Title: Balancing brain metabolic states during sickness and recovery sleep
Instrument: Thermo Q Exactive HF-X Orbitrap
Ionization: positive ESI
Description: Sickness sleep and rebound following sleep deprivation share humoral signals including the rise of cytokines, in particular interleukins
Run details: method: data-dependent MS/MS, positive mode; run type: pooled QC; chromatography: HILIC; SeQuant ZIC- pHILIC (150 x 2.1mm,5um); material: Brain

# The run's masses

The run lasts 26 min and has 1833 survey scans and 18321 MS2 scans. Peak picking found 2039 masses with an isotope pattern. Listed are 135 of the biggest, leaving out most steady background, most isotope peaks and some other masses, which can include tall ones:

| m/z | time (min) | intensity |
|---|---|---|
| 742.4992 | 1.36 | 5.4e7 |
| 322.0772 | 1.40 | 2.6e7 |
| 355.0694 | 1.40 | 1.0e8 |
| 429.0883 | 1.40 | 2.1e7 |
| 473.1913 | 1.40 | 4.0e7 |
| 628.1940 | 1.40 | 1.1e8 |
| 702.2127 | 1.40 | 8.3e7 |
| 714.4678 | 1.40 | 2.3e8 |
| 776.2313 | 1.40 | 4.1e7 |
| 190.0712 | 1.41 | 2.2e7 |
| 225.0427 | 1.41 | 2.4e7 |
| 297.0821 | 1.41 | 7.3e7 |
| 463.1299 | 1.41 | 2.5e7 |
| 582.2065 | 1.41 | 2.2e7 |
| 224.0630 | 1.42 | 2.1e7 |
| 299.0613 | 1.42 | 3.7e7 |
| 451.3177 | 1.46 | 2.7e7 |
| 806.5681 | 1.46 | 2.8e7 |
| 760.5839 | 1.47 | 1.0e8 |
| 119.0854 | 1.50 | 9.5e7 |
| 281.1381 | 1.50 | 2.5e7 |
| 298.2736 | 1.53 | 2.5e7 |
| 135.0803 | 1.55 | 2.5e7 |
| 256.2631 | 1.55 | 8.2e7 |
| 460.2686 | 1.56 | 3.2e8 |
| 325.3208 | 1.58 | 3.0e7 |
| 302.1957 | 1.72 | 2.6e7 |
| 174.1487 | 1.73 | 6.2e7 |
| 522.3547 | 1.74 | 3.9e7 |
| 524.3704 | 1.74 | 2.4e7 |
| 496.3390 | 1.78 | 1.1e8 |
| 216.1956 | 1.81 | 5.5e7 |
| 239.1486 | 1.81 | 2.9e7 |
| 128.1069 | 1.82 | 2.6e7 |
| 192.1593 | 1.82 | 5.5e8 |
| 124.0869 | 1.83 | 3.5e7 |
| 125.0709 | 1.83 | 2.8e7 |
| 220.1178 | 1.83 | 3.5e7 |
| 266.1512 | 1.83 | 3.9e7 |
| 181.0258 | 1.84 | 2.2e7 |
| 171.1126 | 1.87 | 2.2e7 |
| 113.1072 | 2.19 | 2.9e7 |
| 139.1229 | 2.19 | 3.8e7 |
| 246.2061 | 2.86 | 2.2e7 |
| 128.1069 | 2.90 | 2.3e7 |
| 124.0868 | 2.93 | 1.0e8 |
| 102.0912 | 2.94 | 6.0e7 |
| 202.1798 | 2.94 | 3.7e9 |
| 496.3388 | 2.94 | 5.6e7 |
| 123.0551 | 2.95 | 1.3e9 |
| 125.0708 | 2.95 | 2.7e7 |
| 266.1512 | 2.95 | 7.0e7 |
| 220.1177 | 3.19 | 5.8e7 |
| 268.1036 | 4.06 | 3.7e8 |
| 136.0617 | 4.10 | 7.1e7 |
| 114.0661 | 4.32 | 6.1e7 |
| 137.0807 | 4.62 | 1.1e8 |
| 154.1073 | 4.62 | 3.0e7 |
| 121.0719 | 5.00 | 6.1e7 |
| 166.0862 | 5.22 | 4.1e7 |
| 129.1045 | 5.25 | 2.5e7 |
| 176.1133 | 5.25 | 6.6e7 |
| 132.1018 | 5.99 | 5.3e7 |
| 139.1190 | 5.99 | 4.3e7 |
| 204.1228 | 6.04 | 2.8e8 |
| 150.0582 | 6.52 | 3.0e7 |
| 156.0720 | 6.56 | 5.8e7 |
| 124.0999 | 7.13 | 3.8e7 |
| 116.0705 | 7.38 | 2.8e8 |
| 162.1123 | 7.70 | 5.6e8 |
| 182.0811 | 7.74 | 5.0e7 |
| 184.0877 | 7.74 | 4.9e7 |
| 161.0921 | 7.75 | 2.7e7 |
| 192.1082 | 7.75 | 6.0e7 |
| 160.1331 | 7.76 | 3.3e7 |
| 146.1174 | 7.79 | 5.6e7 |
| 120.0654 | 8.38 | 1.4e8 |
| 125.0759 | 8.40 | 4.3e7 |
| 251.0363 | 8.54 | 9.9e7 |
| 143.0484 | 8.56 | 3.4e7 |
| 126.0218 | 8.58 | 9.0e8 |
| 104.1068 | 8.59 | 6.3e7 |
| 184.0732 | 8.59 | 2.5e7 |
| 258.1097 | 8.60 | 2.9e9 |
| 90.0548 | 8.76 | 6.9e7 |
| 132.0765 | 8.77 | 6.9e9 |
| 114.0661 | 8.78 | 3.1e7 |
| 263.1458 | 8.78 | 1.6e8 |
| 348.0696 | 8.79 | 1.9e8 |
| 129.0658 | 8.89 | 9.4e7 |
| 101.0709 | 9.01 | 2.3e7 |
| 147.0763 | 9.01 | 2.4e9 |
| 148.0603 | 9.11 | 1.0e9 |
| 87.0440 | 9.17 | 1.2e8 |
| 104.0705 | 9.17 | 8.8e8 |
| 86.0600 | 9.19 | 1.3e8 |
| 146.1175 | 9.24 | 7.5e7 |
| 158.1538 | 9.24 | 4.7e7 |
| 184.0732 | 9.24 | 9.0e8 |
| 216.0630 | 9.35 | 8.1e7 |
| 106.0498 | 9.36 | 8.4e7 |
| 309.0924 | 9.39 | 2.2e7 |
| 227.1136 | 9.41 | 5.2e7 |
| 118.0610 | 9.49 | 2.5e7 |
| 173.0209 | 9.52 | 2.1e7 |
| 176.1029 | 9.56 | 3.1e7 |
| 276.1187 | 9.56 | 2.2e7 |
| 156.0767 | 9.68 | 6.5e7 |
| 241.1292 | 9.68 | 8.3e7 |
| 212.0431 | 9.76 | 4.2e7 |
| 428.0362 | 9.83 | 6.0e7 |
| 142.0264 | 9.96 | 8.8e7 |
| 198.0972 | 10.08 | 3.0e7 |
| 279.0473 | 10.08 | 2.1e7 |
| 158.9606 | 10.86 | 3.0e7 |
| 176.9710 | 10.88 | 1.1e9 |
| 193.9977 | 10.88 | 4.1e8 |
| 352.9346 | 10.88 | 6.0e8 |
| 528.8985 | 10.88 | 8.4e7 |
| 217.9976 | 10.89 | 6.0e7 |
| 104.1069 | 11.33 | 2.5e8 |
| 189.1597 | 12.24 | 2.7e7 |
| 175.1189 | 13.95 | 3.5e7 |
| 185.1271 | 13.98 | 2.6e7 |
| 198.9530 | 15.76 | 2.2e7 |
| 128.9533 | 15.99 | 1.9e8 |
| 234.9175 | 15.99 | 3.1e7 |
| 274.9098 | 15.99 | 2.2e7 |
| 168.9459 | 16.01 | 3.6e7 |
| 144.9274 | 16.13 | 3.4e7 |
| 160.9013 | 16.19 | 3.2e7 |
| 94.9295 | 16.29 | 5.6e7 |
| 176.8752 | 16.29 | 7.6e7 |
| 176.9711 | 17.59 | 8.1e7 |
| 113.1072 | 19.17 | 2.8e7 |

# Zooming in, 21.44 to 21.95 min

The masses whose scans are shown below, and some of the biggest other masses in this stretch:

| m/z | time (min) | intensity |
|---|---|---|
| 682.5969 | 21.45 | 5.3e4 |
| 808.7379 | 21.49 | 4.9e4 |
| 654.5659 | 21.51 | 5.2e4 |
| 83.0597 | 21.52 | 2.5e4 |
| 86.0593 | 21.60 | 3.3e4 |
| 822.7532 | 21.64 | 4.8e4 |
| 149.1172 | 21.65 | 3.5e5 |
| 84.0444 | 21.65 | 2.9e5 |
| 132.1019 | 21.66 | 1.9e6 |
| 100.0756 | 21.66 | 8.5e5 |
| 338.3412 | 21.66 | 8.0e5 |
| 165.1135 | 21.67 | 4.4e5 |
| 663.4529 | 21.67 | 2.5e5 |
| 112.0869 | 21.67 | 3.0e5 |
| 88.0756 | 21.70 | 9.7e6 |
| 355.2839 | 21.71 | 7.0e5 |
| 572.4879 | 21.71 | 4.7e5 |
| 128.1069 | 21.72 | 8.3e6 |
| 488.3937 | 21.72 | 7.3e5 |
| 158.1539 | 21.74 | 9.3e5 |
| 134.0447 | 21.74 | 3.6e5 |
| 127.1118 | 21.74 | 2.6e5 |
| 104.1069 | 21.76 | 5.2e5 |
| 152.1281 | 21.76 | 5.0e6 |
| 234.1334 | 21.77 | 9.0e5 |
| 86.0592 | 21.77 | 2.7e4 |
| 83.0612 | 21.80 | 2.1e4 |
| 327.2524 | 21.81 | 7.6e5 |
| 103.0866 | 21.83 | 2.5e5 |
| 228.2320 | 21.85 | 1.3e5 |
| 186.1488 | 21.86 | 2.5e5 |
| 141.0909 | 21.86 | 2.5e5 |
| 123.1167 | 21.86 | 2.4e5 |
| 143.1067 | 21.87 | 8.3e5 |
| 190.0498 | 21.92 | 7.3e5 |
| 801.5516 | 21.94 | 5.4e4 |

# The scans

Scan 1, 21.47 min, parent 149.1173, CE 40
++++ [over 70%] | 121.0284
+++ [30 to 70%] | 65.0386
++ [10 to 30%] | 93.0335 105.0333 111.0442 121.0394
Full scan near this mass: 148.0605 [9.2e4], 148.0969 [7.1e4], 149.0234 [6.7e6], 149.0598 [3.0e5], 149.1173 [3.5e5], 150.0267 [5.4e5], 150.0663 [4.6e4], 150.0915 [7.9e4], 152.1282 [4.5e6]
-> Ion formula probably C7H17O3+. The spectrum may be mixed.

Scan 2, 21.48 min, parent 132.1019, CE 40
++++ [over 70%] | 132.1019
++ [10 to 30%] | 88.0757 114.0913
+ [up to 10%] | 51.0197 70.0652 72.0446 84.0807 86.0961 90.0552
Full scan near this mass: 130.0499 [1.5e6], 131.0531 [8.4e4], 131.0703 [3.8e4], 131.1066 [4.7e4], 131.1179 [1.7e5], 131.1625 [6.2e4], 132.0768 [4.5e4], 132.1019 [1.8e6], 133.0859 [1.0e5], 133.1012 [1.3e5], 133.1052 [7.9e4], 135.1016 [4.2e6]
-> Formula C6H13NO2, ion [M+H]+. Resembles 4-(2-Hydroxyethyl)morpholine (OCCN1CCOCC1) but not peak for peak; possibly an isomer.
Peak formulas, by exact mass:
  m/z 70.0652 C4H8N+ (C2H6O2 lost)
  m/z 84.0807 C5H10N+ (CH4O2 lost)
  m/z 86.0961 C5H12N+ (CH2O2 lost)
  m/z 88.0757 C4H10NO+ (C2H4O lost)
  m/z 114.0913 C6H12NO+ (H2O lost)
  m/z 132.1019 C6H14NO2+ (precursor)

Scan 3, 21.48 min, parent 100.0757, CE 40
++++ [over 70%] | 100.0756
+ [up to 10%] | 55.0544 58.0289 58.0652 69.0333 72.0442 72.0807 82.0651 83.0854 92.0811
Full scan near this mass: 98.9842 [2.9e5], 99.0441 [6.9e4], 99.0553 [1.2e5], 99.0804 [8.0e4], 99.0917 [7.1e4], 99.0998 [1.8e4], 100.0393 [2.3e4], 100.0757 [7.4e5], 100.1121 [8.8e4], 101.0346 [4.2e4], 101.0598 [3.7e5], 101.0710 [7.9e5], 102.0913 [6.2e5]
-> Composition C5H10NO+; not identified further. Estimated probability 0.99.
Peak formulas, by exact mass:
  m/z 55.0544 C4H7+ (CH3NO lost)
  m/z 58.0289 C2H4NO+ (C3H6 lost)
  m/z 58.0652 C3H8N+ (C2H2O lost)
  m/z 69.0333 C4H5O+ (CH5N lost)
  m/z 72.0442 C3H6NO+ (C2H4 lost)
  m/z 72.0807 C4H10N+ (CO lost)
  m/z 82.0651 C5H8N+ (H2O lost)
  m/z 100.0756 C5H10NO+ (precursor)

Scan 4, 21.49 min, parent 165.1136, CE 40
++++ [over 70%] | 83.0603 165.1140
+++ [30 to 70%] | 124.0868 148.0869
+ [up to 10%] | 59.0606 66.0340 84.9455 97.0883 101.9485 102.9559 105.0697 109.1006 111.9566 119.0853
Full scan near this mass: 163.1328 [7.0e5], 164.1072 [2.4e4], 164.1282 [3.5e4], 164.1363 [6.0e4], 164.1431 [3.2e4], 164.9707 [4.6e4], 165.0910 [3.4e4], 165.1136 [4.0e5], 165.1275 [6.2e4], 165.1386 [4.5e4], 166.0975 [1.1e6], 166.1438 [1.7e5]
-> Composition C8H13N4+; not identified further. Estimated probability 1.00.
Peak formulas, by exact mass:
  m/z 59.0606 C2H7N2+ (C6H6N2 lost)
  m/z 66.0340 C4H4N+ (C4H9N3 lost)
  m/z 83.0603 C4H7N2+ (C4H6N2 lost)
  m/z 124.0868 C6H10N3+ (C2H3N lost)
  m/z 148.0869 C8H10N3+ (NH3 lost)
  m/z 165.1140 C8H13N4+ (precursor)

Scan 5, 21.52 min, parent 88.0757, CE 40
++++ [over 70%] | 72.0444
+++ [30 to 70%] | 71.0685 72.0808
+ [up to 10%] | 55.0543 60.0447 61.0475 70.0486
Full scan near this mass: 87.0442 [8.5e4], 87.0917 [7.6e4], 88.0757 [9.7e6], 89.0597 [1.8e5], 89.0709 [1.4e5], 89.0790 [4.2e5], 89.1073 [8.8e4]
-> Composition C4H10NO+; not identified further. May be an in-source fragment. Estimated probability 1.00.
Peak formulas, by exact mass:
  m/z 60.0447 C2H6NO+ (C2H4 lost)
  m/z 72.0444 C3H6NO+ (CH4 lost)

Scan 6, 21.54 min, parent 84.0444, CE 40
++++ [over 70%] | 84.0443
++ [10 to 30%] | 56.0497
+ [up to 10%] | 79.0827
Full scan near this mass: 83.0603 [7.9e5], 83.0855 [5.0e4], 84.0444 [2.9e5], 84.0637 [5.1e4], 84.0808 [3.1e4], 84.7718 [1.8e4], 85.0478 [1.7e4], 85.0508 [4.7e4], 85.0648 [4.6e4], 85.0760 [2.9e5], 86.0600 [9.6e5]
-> Composition C4H6NO+; not identified further. May be an in-source fragment. Estimated probability 0.94.
Peak formulas, by exact mass:
  m/z 56.0497 C3H6N+ (CO lost)
  m/z 84.0443 C4H6NO+ (precursor)

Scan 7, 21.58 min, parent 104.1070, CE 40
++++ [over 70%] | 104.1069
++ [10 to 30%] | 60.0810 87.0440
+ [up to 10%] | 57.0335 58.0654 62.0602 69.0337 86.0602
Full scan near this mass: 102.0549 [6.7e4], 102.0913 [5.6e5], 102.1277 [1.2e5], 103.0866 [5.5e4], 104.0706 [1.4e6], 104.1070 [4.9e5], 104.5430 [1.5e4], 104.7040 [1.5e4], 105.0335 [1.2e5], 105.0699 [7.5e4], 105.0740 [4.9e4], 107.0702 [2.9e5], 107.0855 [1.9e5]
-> C5H14NO, seen as [M]+; assigned to Choline, C[N+](C)(C)CCO. The spectrum may be mixed.

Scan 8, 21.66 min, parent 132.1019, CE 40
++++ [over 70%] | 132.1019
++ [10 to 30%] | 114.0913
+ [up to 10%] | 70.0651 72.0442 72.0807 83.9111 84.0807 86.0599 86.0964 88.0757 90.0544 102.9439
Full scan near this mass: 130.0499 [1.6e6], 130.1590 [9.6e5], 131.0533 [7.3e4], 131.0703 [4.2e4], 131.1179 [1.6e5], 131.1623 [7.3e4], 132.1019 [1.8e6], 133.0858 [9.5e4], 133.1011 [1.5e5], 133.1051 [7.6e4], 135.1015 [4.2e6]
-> [M+H]+ of C6H13NO2. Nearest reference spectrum 4-(2-Hydroxyethyl)morpholine, OCCN1CCOCC1; the fit is partial, so an isomer is as likely.
Peak formulas, by exact mass:
  m/z 70.0651 C4H8N+ (C2H6O2 lost)
  m/z 84.0807 C5H10N+ (CH4O2 lost)
  m/z 86.0964 C5H12N+ (CH2O2 lost)
  m/z 88.0757 C4H10NO+ (C2H4O lost)
  m/z 114.0913 C6H12NO+ (H2O lost)
  m/z 132.1019 C6H14NO2+ (precursor)

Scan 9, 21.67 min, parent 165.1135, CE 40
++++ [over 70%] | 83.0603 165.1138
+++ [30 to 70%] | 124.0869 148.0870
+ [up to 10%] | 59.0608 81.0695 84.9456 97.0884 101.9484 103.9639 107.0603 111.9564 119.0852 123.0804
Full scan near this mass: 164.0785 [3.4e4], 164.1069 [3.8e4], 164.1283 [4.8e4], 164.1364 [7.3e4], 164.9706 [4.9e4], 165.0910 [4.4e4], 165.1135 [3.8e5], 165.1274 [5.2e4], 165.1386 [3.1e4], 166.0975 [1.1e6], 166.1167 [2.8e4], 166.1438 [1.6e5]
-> Composition C8H13N4+; not identified further. Estimated probability 1.00.
Peak formulas, by exact mass:
  m/z 59.0608 C2H7N2+ (C6H6N2 lost)
  m/z 81.0695 C6H9+ (C2H4N4 lost)
  m/z 83.0603 C4H7N2+ (C4H6N2 lost)
  m/z 107.0603 C6H7N2+ (C2H6N2 lost)
  m/z 124.0869 C6H10N3+ (C2H3N lost)
  m/z 148.0870 C8H10N3+ (NH3 lost)
  m/z 165.1138 C8H13N4+ (precursor)

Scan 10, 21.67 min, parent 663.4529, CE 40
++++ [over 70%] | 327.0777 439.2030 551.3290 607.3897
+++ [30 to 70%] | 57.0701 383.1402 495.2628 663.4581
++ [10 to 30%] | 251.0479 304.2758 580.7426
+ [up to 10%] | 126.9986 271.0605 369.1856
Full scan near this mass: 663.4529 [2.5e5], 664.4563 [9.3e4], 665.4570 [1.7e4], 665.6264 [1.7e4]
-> Best formula C42H63O4P as [M+H]+; not identified further.
Peak formulas, by exact mass:
  m/z 57.0701 C4H9+
  m/z 304.2758 C21H36O+•
  m/z 327.0777 C18H16O4P+
  m/z 383.1402 C22H24O4P+
  m/z 439.2030 C26H32O4P+
  m/z 551.3290 C34H48O4P+ (C8H16 lost)
  m/z 607.3897 C38H56O4P+ (C4H8 lost)
  m/z 663.4581 C42H64O4P+ (precursor)

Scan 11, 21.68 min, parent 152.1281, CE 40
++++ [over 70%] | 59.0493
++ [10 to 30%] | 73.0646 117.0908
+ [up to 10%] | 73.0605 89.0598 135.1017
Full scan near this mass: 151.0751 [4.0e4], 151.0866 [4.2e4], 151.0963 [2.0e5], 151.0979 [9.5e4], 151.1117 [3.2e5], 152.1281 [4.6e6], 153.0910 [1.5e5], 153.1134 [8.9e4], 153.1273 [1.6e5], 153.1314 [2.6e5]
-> C6H18NO3+; most likely C6H14O3 as [M+NH4]+. No structure assigned. Estimated probability 0.97. Likely class: Organooxygen compounds.
Peak formulas, by exact mass:
  m/z 59.0493 C3H7O+
  m/z 73.0646 C4H9O+
  m/z 89.0598 C4H9O2+
  m/z 117.0908 C6H13O2+ (H2O + NH3 lost)
  m/z 135.1017 C6H15O3+ (NH3 lost)

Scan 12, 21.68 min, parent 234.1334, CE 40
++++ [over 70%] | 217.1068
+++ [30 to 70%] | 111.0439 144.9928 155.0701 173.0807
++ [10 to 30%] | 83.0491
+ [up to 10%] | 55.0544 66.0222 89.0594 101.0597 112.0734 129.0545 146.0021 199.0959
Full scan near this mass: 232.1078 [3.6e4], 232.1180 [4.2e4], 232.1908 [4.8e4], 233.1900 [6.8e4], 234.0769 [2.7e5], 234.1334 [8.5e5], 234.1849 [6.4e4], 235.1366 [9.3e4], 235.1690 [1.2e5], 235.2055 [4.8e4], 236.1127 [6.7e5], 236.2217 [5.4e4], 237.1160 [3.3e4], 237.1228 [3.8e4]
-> Composition C10H20NO5+; not identified further. Estimated probability 1.00.
Peak formulas, by exact mass:
  m/z 83.0491 C5H7O+ (C5H13NO4 lost)
  m/z 89.0594 C4H9O2+ (C6H11NO3 lost)
  m/z 101.0597 C5H9O2+ (C5H11NO3 lost)
  m/z 111.0439 C6H7O2+
  m/z 129.0545 C6H9O3+ (C4H11NO2 lost)
  m/z 155.0701 C8H11O3+
  m/z 173.0807 C8H13O4+ (C2H7NO lost)
  m/z 199.0959 C10H15O4+ (H2O + NH3 lost)
  m/z 217.1068 C10H17O5+ (NH3 lost)

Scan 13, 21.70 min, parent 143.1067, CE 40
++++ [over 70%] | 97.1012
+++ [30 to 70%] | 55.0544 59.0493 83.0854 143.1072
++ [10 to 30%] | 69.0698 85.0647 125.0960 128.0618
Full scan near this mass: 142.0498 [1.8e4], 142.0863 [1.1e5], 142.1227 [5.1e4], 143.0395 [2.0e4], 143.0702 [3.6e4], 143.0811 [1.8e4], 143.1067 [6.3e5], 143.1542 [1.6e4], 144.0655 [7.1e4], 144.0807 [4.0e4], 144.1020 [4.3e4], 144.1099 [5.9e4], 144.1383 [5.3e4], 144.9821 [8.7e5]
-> C8H15O2+; most likely C8H14O2 as [M+H]+. No structure assigned. Estimated probability 0.75.
Peak formulas, by exact mass:
  m/z 55.0544 C4H7+ (C4H8O2 lost)
  m/z 59.0493 C3H7O+ (C5H8O lost)
  m/z 69.0698 C5H9+ (C3H6O2 lost)
  m/z 83.0854 C6H11+ (C2H4O2 lost)
  m/z 85.0647 C5H9O+ (C3H6O lost)
  m/z 97.1012 C7H13+ (CH2O2 lost)
  m/z 125.0960 C8H13O+ (H2O lost)
  m/z 143.1072 C8H15O2+ (precursor)

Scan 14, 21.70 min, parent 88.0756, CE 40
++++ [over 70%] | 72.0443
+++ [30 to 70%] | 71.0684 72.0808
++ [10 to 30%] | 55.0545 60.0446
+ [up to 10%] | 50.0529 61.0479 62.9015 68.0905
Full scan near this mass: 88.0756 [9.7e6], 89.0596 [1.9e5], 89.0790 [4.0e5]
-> Composition C4H10NO+; not identified further. May be an in-source fragment. Estimated probability 1.00.
Peak formulas, by exact mass:
  m/z 60.0446 C2H6NO+ (C2H4 lost)
  m/z 72.0443 C3H6NO+ (CH4 lost)

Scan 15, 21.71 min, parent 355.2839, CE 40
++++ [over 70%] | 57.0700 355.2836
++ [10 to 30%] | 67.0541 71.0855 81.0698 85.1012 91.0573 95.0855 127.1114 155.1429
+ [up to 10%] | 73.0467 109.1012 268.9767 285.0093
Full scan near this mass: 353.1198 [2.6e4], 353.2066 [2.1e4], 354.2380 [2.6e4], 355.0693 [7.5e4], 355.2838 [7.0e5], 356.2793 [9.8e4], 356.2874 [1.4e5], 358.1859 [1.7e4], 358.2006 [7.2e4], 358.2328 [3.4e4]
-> Composition C21H39O4+; not identified further. May be an in-source fragment. Estimated probability 0.98.
Peak formulas, by exact mass:
  m/z 57.0700 C4H9+
  m/z 67.0541 C5H7+
  m/z 71.0855 C5H11+
  m/z 81.0698 C6H9+
  m/z 85.1012 C6H13+
  m/z 95.0855 C7H11+
  m/z 109.1012 C8H13+
  m/z 127.1114 C8H15O+
  m/z 155.1429 C10H19O+
  m/z 355.2836 C21H39O4+ (precursor)

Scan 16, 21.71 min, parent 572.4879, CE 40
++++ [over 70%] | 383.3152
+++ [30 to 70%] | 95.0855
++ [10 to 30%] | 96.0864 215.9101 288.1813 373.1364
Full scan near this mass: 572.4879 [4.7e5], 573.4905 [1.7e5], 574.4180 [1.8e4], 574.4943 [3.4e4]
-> Lipid: TG 30:0 (C33H62O6, [M+NH4]+).
Peak formulas, by exact mass:
  m/z 95.0855 C7H11+
  m/z 383.3152 C23H43O4+ (C10H23NO2 lost)

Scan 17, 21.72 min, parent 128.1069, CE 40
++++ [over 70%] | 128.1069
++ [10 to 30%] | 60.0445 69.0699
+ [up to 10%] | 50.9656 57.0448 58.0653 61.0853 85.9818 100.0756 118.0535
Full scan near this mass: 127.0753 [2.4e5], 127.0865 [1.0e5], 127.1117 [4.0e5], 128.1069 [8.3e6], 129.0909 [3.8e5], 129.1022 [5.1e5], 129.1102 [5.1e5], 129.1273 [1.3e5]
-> Composition C7H14NO+; not identified further. Estimated probability 1.00.
Ranked candidates for C7H13NO [M+H]+:
  N-cyclopentylacetamide, CC(=O)NC1CCCC1 17%
  2,4,4-trimethyl-5,6-dihydro-1,3-oxazine, CC1=NC(C)(C)CCO1 4%
  none of these 79%
Peak formulas, by exact mass:
  m/z 58.0653 C3H8N+ (C4H6O lost)
  m/z 60.0445 C2H6NO+ (C5H8 lost)
  m/z 69.0699 C5H9+ (C2H5NO lost)
  m/z 100.0756 C5H10NO+ (C2H4 lost)
  m/z 128.1069 C7H14NO+ (precursor)

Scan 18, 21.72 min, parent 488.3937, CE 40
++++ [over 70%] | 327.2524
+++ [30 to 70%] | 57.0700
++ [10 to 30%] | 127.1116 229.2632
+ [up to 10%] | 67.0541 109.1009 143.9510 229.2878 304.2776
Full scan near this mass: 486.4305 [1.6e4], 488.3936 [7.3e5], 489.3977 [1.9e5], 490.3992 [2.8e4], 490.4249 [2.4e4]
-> Ion formula probably C27H54NO6+.
Peak formulas, by exact mass:
  m/z 57.0700 C4H9+
  m/z 67.0541 C5H7+
  m/z 109.1009 C8H13+
  m/z 127.1116 C8H15O+
  m/z 327.2524 C19H35O4+ (C8H19NO2 lost)

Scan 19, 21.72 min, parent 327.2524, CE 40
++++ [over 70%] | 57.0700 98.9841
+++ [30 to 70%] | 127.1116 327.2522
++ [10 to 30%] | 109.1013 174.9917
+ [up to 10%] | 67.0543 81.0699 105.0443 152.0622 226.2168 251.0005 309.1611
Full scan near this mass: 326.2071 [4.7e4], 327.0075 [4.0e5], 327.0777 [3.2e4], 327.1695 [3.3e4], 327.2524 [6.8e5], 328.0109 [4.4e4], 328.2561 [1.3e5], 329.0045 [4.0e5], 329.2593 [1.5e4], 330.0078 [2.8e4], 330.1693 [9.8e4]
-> Composition C19H35O4+; not identified further. May be an in-source fragment. Estimated probability 0.98.
Peak formulas, by exact mass:
  m/z 57.0700 C4H9+
  m/z 67.0543 C5H7+
  m/z 109.1013 C8H13+
  m/z 127.1116 C8H15O+
  m/z 327.2522 C19H35O4+ (precursor)

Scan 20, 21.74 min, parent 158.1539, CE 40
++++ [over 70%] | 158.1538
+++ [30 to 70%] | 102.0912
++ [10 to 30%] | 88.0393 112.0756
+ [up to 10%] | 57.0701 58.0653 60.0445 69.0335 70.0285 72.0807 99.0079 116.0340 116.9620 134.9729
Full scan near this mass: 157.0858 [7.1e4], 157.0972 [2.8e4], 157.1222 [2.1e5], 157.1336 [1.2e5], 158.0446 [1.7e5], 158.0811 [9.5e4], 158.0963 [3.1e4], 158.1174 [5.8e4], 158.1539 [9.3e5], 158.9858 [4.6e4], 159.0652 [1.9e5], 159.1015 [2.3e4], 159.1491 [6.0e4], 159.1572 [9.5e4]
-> Composition C9H20NO+; not identified further. Estimated probability 0.94.
Ranked candidates for C9H19NO [M+H]+:
  N,N-dibutylformamide, CCCCN(C=O)CCCC 14%
  none of these 86%
Peak formulas, by exact mass:
  m/z 57.0701 C4H9+ (C5H11NO lost)
  m/z 58.0653 C3H8N+ (C6H12O lost)
  m/z 60.0445 C2H6NO+ (C7H14 lost)
  m/z 69.0335 C4H5O+
  m/z 72.0807 C4H10N+ (C5H10O lost)
  m/z 102.0912 C5H12NO+ (C4H8 lost)
  m/z 158.1538 C9H20NO+ (precursor)

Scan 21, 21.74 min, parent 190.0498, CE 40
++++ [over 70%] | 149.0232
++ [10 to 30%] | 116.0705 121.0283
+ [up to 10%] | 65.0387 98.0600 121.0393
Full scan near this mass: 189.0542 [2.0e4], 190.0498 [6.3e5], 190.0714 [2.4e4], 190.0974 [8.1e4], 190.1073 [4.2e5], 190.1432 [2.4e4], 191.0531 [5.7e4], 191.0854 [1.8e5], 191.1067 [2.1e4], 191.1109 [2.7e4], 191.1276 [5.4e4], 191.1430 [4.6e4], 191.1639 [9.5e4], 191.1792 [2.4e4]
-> Ion formula probably C10H8NO3+. Estimated probability 0.86.
Peak formulas, by exact mass:
  m/z 121.0283 C7H5O2+ (C3H3NO lost)
  m/z 149.0232 C8H5O3+ (C2H3N lost)

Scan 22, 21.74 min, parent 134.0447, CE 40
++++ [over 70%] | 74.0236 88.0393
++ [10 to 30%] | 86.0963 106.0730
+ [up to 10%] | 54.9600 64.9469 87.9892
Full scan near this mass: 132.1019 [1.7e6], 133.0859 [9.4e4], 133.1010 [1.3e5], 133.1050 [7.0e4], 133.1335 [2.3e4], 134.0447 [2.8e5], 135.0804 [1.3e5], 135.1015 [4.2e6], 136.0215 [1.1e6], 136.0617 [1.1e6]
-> C4H7NO4, seen as [M+H]+; assigned to Aspartic acid, NC(CC(=O)O)C(=O)O. Estimated probability 0.95. Likely class: Carboxylic acids and derivatives.
Ranked candidates for C4H7NO4 [M+H]+:
  Aspartic acid, NC(CC(=O)O)C(=O)O 95%
  none of these 5%
Peak formulas, by exact mass:
  m/z 74.0236 C2H4NO2+ (C2H4O2 lost)
  m/z 88.0393 C3H6NO2+ (CH2O2 lost)

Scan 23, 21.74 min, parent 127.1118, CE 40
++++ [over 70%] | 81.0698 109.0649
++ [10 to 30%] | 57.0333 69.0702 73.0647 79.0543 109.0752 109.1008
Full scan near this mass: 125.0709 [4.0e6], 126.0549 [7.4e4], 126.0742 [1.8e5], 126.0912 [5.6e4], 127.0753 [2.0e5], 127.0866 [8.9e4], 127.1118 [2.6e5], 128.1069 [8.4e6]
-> Composition C8H15O+; not identified further. May be an in-source fragment. Estimated probability 1.00.
Peak formulas, by exact mass:
  m/z 57.0333 C3H5O+ (C5H10 lost)
  m/z 69.0702 C5H9+ (C3H6O lost)
  m/z 73.0647 C4H9O+ (C4H6 lost)
  m/z 79.0543 C6H7+
  m/z 81.0698 C6H9+ (C2H6O lost)
  m/z 109.1008 C8H13+ (H2O lost)

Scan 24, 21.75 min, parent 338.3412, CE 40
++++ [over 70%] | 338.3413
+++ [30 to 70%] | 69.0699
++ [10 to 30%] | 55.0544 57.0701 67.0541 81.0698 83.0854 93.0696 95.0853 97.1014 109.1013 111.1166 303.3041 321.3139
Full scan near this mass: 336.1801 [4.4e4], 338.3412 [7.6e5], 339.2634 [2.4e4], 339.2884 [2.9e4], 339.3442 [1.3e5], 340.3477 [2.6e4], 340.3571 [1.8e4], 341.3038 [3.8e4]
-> [M+H]+ of FA 22:1 amide, C22H43NO; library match, given at the level the spectrum supports.
Peak formulas, by exact mass:
  m/z 55.0544 C4H7+
  m/z 57.0701 C4H9+
  m/z 67.0541 C5H7+
  m/z 69.0699 C5H9+
  m/z 81.0698 C6H9+
  m/z 83.0854 C6H11+
  m/z 93.0696 C7H9+
  m/z 95.0853 C7H11+
  m/z 97.1014 C7H13+
  m/z 109.1013 C8H13+
  m/z 111.1166 C8H15+
  m/z 303.3041 C22H39+ (H2O + NH3 lost)
  m/z 321.3139 C22H41O+ (NH3 lost)
  m/z 338.3413 C22H44NO+ (precursor)

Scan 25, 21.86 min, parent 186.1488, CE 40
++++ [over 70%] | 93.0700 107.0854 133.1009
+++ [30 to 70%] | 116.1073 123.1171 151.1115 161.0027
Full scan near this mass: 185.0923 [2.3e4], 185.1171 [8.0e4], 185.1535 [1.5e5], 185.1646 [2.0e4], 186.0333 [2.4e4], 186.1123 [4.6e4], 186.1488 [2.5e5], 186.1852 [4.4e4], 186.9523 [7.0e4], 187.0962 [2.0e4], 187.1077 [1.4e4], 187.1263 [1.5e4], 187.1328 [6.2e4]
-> Composition C10H20NO2+; not identified further. Estimated probability 1.00.
Peak formulas, by exact mass:
  m/z 93.0700 C7H9+
  m/z 107.0854 C8H11+
  m/z 123.1171 C9H15+ (CH5NO2 lost)
  m/z 133.1009 C10H13+ (2 H2O + NH3 lost)
  m/z 151.1115 C10H15O+ (H2O + NH3 lost)

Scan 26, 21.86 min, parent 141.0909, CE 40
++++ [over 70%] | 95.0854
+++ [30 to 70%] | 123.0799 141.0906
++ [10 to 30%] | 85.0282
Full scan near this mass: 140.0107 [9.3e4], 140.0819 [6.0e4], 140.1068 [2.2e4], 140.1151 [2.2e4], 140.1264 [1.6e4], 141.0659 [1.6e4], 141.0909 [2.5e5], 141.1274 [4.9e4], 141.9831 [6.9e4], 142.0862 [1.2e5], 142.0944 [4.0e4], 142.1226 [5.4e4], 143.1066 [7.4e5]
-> Composition C8H13O2+; not identified further. Estimated probability 1.00.
Peak formulas, by exact mass:
  m/z 85.0282 C4H5O2+ (C4H8 lost)
  m/z 95.0854 C7H11+ (CH2O2 lost)
  m/z 123.0799 C8H11O+ (H2O lost)
  m/z 141.0906 C8H13O2+ (precursor)

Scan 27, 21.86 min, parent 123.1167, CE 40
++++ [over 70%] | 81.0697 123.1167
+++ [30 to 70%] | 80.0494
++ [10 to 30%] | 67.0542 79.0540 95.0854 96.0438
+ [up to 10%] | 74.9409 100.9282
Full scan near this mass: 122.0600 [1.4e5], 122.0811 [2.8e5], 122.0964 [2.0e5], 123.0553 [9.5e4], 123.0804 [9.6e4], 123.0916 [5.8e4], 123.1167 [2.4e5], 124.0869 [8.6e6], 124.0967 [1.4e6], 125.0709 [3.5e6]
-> Composition C9H15+; not identified further. Estimated probability 1.00.
Peak formulas, by exact mass:
  m/z 67.0542 C5H7+ (C4H8 lost)
  m/z 79.0540 C6H7+ (C3H8 lost)
  m/z 81.0697 C6H9+ (C3H6 lost)
  m/z 95.0854 C7H11+ (C2H4 lost)
  m/z 123.1167 C9H15+ (precursor)

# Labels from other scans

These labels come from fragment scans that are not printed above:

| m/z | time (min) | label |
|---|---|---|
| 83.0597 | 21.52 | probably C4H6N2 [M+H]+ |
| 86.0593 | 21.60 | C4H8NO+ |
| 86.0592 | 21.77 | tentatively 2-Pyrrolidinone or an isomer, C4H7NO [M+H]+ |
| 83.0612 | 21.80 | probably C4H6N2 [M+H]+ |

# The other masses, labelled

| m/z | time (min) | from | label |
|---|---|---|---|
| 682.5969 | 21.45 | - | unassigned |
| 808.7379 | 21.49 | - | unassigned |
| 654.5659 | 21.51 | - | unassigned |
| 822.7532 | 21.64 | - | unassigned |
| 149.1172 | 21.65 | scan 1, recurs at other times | tentatively C7H17O3+ (the spectrum may be mixed) (perhaps background, or a peak's tail) |
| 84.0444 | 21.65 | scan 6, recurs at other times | probably C4H6NO+ (perhaps background, or a peak's tail) |
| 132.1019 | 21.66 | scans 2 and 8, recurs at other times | tentatively 4-(2-Hydroxyethyl)morpholine or an isomer, C6H13NO2 [M+H]+, usually a lab contaminant (perhaps background, or a peak's tail) |
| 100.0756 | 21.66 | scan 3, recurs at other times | C5H10NO+ (perhaps background, or a peak's tail) |
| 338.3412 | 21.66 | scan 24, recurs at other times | putatively FA 22:1 amide, C22H43NO [M+H]+, usually a lab contaminant (perhaps background, or a peak's tail) |
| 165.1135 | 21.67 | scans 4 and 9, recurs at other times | C8H13N4+ (perhaps background, or a peak's tail) |
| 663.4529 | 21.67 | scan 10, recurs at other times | probably C42H63O4P [M+H]+ (perhaps background, or a peak's tail) |
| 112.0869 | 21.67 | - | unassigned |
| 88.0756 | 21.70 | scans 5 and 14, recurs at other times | C4H10NO+ (perhaps background, or a peak's tail) |
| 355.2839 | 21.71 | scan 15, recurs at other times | C21H39O4+ (perhaps background, or a peak's tail) |
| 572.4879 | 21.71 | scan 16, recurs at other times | TG 30:0, C33H62O6 [M+NH4]+ (perhaps background, or a peak's tail) |
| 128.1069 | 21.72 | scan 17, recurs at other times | C7H14NO+ (perhaps background, or a peak's tail) |
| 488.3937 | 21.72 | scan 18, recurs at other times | tentatively C27H54NO6+ (perhaps background, or a peak's tail) |
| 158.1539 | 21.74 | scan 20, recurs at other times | C9H20NO+ (perhaps background, or a peak's tail) |
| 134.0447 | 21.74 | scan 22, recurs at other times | Aspartic acid, C4H7NO4 [M+H]+ (perhaps background, or a peak's tail) |
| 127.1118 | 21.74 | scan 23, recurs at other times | C8H15O+ (perhaps background, or a peak's tail) |
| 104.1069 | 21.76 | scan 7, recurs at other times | likely Choline, C5H14NO [M]+ (the spectrum may be mixed) (perhaps background, or a peak's tail) |
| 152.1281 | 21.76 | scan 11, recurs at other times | probably C6H14O3 [M+NH4]+ (perhaps background, or a peak's tail) |
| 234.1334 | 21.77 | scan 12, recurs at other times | C10H20NO5+ (perhaps background, or a peak's tail) |
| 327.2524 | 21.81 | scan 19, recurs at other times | probably C19H35O4+ (perhaps background, or a peak's tail) |
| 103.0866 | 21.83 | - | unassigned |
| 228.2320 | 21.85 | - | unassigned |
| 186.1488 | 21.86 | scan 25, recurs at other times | C10H20NO2+ (perhaps background, or a peak's tail) |
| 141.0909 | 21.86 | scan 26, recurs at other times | C8H13O2+ (perhaps background, or a peak's tail) |
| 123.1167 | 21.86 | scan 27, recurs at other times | C9H15+ (perhaps background, or a peak's tail) |
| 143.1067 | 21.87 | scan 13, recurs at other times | probably C8H14O2 [M+H]+ (perhaps background, or a peak's tail) |
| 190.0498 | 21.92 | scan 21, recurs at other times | tentatively C10H8NO3+ (perhaps background, or a peak's tail) |
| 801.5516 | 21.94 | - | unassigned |